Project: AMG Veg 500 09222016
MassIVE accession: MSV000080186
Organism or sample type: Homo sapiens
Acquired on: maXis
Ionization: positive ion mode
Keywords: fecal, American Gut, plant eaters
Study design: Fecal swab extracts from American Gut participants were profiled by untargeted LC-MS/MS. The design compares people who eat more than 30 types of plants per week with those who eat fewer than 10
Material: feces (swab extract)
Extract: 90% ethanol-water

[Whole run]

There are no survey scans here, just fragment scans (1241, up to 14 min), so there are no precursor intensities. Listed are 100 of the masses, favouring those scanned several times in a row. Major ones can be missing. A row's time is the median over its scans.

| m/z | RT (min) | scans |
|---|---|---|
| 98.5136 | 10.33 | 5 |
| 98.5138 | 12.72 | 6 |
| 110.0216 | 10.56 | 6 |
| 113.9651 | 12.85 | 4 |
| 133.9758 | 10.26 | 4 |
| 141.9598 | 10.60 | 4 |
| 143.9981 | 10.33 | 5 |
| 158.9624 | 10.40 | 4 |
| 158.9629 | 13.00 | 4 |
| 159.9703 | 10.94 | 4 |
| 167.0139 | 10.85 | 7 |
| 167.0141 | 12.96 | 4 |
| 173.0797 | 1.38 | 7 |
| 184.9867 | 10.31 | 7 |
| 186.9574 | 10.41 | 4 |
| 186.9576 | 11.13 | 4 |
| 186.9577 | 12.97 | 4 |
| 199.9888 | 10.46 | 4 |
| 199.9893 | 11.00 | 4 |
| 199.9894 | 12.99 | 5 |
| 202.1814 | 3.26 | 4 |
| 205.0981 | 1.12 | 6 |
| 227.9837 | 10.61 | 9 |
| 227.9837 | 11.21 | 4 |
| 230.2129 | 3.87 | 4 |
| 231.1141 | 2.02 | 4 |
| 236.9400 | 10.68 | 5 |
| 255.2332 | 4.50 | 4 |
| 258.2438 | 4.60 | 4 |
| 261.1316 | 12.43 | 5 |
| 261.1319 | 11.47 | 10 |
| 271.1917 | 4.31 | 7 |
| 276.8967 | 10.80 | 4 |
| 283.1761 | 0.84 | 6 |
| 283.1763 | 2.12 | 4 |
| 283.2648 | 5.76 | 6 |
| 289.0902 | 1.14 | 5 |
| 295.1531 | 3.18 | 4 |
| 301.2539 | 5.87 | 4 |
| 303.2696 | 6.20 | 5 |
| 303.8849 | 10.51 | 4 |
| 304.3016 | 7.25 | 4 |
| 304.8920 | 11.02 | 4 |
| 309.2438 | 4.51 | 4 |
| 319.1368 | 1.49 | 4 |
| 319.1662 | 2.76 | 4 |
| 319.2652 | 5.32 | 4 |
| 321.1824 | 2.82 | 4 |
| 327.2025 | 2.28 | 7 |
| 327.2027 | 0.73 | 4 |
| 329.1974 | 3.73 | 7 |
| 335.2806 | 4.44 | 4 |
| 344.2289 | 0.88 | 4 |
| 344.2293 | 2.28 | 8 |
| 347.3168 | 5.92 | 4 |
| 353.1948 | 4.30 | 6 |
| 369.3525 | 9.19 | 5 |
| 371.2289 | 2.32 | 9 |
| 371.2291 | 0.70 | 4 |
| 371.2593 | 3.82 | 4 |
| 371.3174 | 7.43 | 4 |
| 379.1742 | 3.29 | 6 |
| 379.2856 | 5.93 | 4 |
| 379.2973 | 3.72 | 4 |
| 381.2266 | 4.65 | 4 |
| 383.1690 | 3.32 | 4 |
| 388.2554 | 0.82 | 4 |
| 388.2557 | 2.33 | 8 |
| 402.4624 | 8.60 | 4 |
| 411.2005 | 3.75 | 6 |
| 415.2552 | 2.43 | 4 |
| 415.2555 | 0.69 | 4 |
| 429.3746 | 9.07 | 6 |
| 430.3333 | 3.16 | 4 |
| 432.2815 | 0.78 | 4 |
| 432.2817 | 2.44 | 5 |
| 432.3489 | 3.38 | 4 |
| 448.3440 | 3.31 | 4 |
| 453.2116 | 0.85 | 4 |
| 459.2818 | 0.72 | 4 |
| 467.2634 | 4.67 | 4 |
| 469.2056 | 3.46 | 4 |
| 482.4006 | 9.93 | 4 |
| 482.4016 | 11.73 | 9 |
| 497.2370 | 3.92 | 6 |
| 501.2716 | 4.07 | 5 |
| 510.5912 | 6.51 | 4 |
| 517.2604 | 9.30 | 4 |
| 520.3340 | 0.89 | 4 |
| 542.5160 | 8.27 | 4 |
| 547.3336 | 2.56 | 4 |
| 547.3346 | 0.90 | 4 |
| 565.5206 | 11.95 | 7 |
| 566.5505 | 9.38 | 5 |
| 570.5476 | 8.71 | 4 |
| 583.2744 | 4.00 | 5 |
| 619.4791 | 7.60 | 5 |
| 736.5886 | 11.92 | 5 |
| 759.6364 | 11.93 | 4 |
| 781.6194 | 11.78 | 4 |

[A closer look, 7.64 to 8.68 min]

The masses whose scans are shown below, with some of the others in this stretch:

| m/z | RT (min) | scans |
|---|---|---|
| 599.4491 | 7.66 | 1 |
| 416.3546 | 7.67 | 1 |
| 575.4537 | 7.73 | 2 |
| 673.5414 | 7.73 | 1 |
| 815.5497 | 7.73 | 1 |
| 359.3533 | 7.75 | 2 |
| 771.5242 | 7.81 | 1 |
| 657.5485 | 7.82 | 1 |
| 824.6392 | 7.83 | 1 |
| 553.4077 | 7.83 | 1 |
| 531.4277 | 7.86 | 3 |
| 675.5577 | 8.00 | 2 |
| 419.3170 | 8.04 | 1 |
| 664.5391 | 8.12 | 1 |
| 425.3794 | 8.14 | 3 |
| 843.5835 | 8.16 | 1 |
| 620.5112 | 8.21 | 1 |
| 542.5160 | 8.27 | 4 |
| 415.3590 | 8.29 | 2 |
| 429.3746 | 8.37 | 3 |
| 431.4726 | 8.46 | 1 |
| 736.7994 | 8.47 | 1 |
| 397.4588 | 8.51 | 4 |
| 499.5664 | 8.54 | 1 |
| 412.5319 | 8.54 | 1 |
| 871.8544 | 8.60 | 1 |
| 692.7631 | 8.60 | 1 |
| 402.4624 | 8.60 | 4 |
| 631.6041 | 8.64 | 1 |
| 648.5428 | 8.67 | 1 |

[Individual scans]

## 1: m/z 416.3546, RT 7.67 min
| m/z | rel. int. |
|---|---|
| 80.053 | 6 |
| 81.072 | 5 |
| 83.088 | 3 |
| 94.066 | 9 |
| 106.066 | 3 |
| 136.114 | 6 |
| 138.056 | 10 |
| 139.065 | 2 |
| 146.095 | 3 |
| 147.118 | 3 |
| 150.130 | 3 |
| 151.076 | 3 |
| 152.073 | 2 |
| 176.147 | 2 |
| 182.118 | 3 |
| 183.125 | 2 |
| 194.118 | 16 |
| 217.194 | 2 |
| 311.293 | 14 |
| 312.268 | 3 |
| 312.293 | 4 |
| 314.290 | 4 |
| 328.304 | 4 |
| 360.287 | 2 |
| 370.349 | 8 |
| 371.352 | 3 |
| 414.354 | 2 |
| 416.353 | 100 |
Best ion formula, uncertain: C27H46NO2+.

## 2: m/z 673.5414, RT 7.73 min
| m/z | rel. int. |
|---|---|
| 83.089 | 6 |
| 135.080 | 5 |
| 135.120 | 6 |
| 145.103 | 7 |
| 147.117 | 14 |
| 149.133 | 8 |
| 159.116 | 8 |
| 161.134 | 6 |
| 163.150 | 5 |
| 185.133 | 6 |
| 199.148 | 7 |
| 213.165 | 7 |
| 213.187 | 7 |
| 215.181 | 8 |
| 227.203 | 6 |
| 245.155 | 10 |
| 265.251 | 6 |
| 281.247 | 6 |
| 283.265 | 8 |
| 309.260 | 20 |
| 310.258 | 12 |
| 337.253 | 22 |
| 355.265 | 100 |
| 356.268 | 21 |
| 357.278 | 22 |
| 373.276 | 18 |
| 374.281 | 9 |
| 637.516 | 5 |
Ion C42H73O6+, likely [M+H]+ of C42H72O6; structure open. (p = 0.92).
Ranked candidates for C42H72O6 [M+H]+: CCCCCCC(O)CCCCCCCCCCC(=O)OC1CCC2(C)C(CCC3C2CC(=O)C2(C)C(C(C)CCC(=O)O)CCC32)C1 (in silico), p=0.09; CCCCCCCCC=CCCCCCCCC(=O)OC1CCC2(C)C(C1)CC(O)C1C2CC(O)C2(C)C(C(C)CCC(=O)O)CCC12, p=0.07; other, p=0.84
Peak formulas, by exact mass: 145.103 = C11H13+; 149.133 = C11H17+; 161.134 = C12H17+; 163.150 = C12H19+; 185.133 = C14H17+; 199.148 = C15H19+; 213.165 = C16H21+; 213.187 = C13H25O2+; 215.181 = C16H23+; 227.203 = C14H27O2+; 245.155 = C16H21O2+; 283.265 = C18H35O2+; 309.260 = C23H33+; 355.265 = C24H35O2+; 373.276 = C24H37O3+

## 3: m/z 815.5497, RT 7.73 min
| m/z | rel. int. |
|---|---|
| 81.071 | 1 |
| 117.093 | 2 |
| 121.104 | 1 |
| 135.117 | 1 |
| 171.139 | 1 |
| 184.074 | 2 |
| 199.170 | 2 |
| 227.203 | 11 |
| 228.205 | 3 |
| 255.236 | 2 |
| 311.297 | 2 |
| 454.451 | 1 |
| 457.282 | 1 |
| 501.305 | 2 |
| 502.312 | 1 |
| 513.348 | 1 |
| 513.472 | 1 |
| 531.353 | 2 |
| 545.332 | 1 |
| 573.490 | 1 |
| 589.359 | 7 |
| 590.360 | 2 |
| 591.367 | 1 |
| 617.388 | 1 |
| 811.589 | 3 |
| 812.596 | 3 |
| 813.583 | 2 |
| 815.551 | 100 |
Fragments with one fitting formula: 135.117 C10H15+, 81.071 C6H9+.

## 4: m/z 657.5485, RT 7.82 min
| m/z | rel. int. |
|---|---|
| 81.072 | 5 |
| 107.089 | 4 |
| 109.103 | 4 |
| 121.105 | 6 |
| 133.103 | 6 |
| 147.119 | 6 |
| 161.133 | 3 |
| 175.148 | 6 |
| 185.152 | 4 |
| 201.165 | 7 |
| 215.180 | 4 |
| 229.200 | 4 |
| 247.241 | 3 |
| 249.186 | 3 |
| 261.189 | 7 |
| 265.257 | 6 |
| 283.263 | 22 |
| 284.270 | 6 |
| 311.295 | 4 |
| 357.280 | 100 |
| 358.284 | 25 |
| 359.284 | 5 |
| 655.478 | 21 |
Best ion formula, uncertain: C42H73O5+. This ion alone may not settle the call. (p = 0.70).
Peak formulas, by exact mass: 133.103 = C10H13+; 147.119 = C11H15+; 201.165 = C15H21+; 215.180 = C16H23+; 357.280 = C24H37O2+

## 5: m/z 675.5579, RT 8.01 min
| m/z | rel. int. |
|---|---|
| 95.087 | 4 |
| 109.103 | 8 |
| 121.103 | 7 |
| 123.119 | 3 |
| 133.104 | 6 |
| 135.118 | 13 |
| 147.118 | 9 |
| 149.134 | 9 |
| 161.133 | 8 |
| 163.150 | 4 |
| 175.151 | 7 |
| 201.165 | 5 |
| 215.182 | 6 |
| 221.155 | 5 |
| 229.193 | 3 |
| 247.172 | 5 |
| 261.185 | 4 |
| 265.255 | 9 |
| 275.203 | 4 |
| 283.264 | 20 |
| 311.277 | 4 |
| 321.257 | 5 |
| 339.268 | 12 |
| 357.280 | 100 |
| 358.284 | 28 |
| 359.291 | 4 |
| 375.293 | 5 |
Ion C42H75O6+, likely [M+H]+ of C42H74O6; structure open. (p = 0.88).
Ranked candidates for C42H74O6 [M+H]+: CCCCCCC(O)CCCCCCCCCCC(=O)OC1CCC2(C)C(CCC3C2CC(O)C2(C)C(C(C)CCC(=O)O)CCC32)C1 (in silico), p=0.08; CCCCCCC(O)CCCCCCCCCCC(=O)OC1CCC2(C)C(C1)CC(O)C1C2CCC2(C)C(C(C)CCC(=O)O)CCC12 (in silico), p=0.06; other, p=0.86
Peak formulas, by exact mass: 109.103 = C8H13+; 121.103 = C9H13+; 135.118 = C10H15+; 147.118 = C11H15+; 149.134 = C11H17+; 161.133 = C12H17+; 201.165 = C15H21+; 221.155 = C14H21O2+; 247.172 = C16H23O2+; 265.255 = C18H33O+; 283.264 = C18H35O2+; 357.280 = C24H37O2+; 375.293 = C24H39O3+

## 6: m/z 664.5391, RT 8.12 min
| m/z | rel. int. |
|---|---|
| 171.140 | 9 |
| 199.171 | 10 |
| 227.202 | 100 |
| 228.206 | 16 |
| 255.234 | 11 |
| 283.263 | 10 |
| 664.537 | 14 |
[M+NH4]+ of C36H70O9; a weak lead is CCCCCCCCCCCCCCCC(=O)OCCOCCOCCOCCOCCOCCOC(=O)CCCCCCC or something close to it. (p = 0.52).
Ranked candidates for C36H70O9 [M+NH4]+: CCCCCCCCCCCCCCCC(=O)OCCOCCOCCOCCOCCOCCOC(=O)CCCCCCC, p=0.26; CCCCCCCCCCCC(=O)OCCOCCOCCOCCOCCOCCOC(=O)CCCCCCCCCCC, p=0.26; CCCCCCCCCCCCCC(=O)OCCOCCOCCOCCOCCOCCOC(=O)CCCCCCCCC (in silico), p=0.04; other, p=0.44
Peak formulas, by exact mass: 171.140 = C10H19O2+; 199.171 = C12H23O2+; 227.202 = C14H27O2+; 255.234 = C16H31O2+; 664.537 = C36H74NO9+ (precursor)

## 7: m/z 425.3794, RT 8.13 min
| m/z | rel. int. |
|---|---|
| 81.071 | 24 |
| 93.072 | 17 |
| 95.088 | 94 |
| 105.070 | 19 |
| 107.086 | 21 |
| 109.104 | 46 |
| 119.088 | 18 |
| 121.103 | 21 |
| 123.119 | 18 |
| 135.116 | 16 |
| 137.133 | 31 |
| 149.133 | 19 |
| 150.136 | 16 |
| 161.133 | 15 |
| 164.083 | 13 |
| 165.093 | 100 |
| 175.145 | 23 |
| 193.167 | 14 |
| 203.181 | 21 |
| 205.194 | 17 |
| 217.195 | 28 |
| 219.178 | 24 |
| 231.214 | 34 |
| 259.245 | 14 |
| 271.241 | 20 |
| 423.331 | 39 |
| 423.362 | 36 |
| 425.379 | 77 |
The ion is C30H49O+.

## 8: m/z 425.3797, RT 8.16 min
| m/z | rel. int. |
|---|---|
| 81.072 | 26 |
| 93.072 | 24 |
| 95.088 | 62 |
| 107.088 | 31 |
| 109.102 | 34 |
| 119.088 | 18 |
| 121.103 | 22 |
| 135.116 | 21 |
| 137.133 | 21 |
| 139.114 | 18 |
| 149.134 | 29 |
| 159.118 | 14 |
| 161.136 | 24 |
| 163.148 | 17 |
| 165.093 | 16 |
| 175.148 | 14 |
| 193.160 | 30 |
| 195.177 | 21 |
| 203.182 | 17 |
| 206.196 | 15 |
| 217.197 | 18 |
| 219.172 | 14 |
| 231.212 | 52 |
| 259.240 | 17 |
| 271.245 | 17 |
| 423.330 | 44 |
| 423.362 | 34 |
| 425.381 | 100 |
The ion is C30H49O+.

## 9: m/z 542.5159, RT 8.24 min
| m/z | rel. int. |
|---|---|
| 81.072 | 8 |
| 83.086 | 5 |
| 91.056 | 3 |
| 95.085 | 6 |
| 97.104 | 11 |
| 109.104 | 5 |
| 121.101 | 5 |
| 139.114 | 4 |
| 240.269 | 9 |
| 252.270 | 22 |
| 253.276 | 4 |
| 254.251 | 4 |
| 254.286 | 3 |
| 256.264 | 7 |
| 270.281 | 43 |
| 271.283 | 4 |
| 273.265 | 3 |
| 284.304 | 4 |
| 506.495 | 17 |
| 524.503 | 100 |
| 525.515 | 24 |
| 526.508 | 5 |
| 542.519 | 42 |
The ion is C33H68NO4+. This scan alone may not settle the call.

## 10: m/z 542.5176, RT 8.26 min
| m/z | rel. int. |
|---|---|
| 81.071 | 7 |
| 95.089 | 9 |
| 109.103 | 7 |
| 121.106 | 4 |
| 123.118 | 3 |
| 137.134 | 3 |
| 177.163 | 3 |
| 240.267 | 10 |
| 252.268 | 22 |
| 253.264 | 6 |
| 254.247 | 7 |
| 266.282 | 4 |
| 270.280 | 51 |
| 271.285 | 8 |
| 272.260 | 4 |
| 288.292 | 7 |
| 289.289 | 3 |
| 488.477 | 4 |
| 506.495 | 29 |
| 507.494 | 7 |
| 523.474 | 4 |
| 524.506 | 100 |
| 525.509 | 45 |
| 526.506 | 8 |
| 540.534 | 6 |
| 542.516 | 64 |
Best ion formula, uncertain: C33H68NO4+. This scan alone may not settle the call. (p = 0.84).
Peak formulas, by exact mass: 81.071 = C6H9+; 270.280 = C17H36NO+; 288.292 = C17H38NO2+; 506.495 = C33H64NO2+ (2 H2O lost); 524.506 = C33H66NO3+ (H2O lost); 542.516 = C33H68NO4+ (precursor)

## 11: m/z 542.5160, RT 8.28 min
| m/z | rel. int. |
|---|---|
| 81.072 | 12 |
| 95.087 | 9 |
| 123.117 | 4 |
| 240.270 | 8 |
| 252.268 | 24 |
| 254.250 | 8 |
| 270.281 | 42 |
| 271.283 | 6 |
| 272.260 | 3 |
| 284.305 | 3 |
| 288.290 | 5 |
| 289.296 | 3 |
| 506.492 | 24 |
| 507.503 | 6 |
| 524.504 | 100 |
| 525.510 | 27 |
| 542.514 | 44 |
The ion is C33H68NO4+. This scan alone may not settle the call.

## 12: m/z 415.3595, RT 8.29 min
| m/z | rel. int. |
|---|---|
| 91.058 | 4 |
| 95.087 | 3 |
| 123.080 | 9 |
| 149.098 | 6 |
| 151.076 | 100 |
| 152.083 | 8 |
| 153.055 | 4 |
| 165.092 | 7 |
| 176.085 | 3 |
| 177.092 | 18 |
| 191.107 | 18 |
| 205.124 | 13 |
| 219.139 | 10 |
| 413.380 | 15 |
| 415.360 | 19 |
Best ion formula, uncertain: C28H47O2+. (p = 0.87).
Ranked candidates for C28H46O2 [M+H]+: CC(C)=CCCC(C)CCCC(C)CCCC1(C)CCc2cc(O)c(C)c(C)c2O1, p=0.17; CC(C)=CCCC(C)CCCC(C)CCCC1(C)CCc2c(C)c(O)cc(C)c2O1, p=0.13; other, p=0.70
Peak formulas, by exact mass: 149.098 = C10H13O+; 151.076 = C9H11O2+; 165.092 = C10H13O2+; 177.092 = C11H13O2+; 191.107 = C12H15O2+; 205.124 = C13H17O2+; 219.139 = C14H19O2+; 415.360 = C28H47O2+ (precursor)

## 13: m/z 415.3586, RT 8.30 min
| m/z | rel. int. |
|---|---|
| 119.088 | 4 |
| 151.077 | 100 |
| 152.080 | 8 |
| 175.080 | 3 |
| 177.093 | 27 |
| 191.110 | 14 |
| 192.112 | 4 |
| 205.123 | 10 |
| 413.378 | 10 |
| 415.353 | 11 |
Best ion formula, uncertain: C28H47O2+. This scan alone may not settle the call. (p = 0.85).
Ranked candidates for C28H46O2 [M+H]+: CC(C)=CCCC(C)CCCC(C)CCCC1(C)CCc2cc(O)c(C)c(C)c2O1, p=0.12; CC(=CCCC1(C)CCc2cc(O)c(C)c(C)c2O1)CCCC(C)CCCC(C)C, p=0.11; CC(=CCCC(C)CCCC1(C)CCc2cc(O)c(C)c(C)c2O1)CCCC(C)C, p=0.10; CC(=CCCC(C)CCCC1(C)CCc2c(C)c(O)cc(C)c2O1)CCCC(C)C, p=0.08; CC(=CCCC1(C)CCc2c(C)c(O)cc(C)c2O1)CCCC(C)CCCC(C)C, p=0.08; other, p=0.51
Peak formulas, by exact mass: 151.077 = C9H11O2+; 177.093 = C11H13O2+; 205.123 = C13H17O2+

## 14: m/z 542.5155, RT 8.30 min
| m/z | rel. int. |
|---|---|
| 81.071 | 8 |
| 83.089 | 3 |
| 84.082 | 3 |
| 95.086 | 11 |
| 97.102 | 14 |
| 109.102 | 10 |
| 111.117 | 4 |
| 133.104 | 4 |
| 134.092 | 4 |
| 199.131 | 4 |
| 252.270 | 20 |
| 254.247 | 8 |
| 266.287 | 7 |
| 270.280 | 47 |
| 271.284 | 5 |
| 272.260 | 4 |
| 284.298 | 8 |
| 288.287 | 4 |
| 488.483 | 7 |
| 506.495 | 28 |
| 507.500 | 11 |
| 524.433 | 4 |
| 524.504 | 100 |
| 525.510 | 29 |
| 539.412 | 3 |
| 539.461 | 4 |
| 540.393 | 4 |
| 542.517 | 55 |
Ion C33H68NO4+, likely [M+H]+ of C33H67NO4; structure open. (p = 0.94).
Peak formulas, by exact mass: 81.071 = C6H9+; 95.086 = C7H11+; 97.102 = C7H13+; 109.102 = C8H13+; 111.117 = C8H15+; 252.270 = C17H34N+; 266.287 = C18H36N+; 270.280 = C17H36NO+; 272.260 = C16H34NO2+; 284.298 = C18H38NO+; 488.483 = C33H62NO+ (3 H2O lost); 506.495 = C33H64NO2+ (2 H2O lost); 524.504 = C33H66NO3+ (H2O lost); 542.517 = C33H68NO4+ (precursor)

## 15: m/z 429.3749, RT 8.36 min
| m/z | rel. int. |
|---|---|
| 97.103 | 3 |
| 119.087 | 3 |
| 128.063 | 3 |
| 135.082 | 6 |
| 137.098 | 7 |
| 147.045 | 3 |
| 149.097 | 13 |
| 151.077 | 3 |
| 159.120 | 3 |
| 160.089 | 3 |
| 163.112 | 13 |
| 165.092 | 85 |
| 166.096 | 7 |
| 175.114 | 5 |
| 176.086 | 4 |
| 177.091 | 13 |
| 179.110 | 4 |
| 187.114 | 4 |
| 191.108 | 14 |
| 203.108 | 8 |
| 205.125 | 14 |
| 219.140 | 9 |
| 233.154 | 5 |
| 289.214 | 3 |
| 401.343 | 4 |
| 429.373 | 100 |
Candidate ion formulas, none certain: C29H49O2+, score 0.82. Assuming C29H49O2+: fragments: 401.343 C27H45O2+, 233.154 C15H21O2+, 219.140 C14H19O2+, 205.125 C13H17O2+, 203.108 C13H15O2+, 191.108 C12H15O2+, 177.091 C11H13O2+, 175.114 C12H15O+, 165.092 C10H13O2+, 163.112 C11H15O+, 149.097 C10H13O+, 135.082 C9H11O+.

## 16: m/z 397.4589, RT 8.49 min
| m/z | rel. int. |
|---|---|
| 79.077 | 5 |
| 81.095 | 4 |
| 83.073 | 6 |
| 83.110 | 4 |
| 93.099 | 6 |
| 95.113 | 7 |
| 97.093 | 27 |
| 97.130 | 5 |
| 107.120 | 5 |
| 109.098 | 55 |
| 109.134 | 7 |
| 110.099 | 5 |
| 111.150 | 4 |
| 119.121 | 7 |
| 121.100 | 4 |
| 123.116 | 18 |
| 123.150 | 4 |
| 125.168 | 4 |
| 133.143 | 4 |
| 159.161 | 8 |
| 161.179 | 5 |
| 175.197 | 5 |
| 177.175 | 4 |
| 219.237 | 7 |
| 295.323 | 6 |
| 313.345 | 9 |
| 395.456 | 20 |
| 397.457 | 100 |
Fragments with one fitting formula: 159.161 C7H19N4+.

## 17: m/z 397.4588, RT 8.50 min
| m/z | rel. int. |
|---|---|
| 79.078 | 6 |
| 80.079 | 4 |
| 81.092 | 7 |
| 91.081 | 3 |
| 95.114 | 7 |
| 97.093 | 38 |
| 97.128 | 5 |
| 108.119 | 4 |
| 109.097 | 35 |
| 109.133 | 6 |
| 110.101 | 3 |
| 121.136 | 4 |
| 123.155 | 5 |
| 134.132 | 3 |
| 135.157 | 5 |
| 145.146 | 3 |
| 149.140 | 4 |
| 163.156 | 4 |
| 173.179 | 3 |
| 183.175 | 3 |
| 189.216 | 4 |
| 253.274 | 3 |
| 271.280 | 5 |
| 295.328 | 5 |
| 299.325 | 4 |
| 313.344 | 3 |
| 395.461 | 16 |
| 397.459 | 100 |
Fragments with one fitting formula: 163.156 C6H19N4O+, 149.140 C5H17N4O+, 145.146 C6H17N4+.

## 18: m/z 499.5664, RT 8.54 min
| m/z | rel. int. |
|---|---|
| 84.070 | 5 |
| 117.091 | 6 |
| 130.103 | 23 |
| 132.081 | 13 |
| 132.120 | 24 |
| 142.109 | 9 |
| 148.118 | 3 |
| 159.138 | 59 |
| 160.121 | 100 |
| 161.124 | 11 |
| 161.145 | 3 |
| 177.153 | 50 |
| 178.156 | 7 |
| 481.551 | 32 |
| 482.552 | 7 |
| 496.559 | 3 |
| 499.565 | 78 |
Fragments with one fitting formula: 142.109 C5H12N5+, 132.081 C9H10N+.

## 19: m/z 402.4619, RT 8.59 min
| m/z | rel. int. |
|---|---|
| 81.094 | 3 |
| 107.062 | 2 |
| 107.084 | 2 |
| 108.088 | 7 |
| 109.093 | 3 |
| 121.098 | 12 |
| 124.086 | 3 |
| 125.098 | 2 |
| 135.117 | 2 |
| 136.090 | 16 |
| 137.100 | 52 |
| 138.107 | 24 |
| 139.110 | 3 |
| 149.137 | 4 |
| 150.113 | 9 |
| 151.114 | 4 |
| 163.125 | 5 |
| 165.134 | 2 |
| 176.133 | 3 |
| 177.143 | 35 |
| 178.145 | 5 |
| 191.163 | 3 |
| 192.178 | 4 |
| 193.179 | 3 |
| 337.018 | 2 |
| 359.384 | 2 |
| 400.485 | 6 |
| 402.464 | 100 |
Fragments with one fitting formula: 150.113 C6H16NO3+, 121.098 C4H13N2O2+.

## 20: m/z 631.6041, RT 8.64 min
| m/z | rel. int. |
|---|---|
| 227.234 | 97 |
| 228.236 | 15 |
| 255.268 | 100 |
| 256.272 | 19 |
Best ion formula, uncertain: C42H79O3+. This ion alone may not settle the call. Much of the strong signal is not assigned to this ion.

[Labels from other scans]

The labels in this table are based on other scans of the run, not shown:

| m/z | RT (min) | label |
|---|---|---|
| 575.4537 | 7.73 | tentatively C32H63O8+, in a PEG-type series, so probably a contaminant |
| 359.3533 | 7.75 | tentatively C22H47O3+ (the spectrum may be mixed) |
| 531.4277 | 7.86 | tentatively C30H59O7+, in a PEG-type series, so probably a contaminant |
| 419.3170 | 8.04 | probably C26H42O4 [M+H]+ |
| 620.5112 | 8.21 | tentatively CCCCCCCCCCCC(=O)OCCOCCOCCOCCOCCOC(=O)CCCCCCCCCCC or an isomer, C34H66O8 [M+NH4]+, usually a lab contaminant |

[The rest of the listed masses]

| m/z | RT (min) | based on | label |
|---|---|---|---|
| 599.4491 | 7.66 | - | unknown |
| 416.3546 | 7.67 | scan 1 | tentatively C27H46NO2+ |
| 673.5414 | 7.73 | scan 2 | probably C42H72O6 [M+H]+ |
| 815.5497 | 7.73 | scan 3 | unknown |
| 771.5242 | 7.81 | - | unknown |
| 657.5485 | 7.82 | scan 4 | tentatively C42H73O5+ |
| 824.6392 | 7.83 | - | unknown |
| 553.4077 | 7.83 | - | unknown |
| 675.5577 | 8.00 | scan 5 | probably C42H74O6 [M+H]+ |
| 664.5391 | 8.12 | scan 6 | tentatively CCCCCCCCCCCCCCCC(=O)OCCOCCOCCOCCOCCOCCOC(=O)CCCCCCC or an isomer, C36H70O9 [M+NH4]+, usually a lab contaminant |
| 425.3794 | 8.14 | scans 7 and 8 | probably C30H49O+ |
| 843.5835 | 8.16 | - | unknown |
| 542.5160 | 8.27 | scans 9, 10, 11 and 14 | probably C33H67NO4 [M+H]+ |
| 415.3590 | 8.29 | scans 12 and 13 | tentatively C28H47O2+ |
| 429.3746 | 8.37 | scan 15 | unknown |
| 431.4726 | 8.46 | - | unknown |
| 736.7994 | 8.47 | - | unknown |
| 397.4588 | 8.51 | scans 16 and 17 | unknown |
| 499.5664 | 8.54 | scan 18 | unknown |
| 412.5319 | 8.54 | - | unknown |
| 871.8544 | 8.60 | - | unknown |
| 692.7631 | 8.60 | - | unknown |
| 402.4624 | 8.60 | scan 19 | unknown |
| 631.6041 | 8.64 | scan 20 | tentatively C42H79O3+ (the spectrum may be mixed) |
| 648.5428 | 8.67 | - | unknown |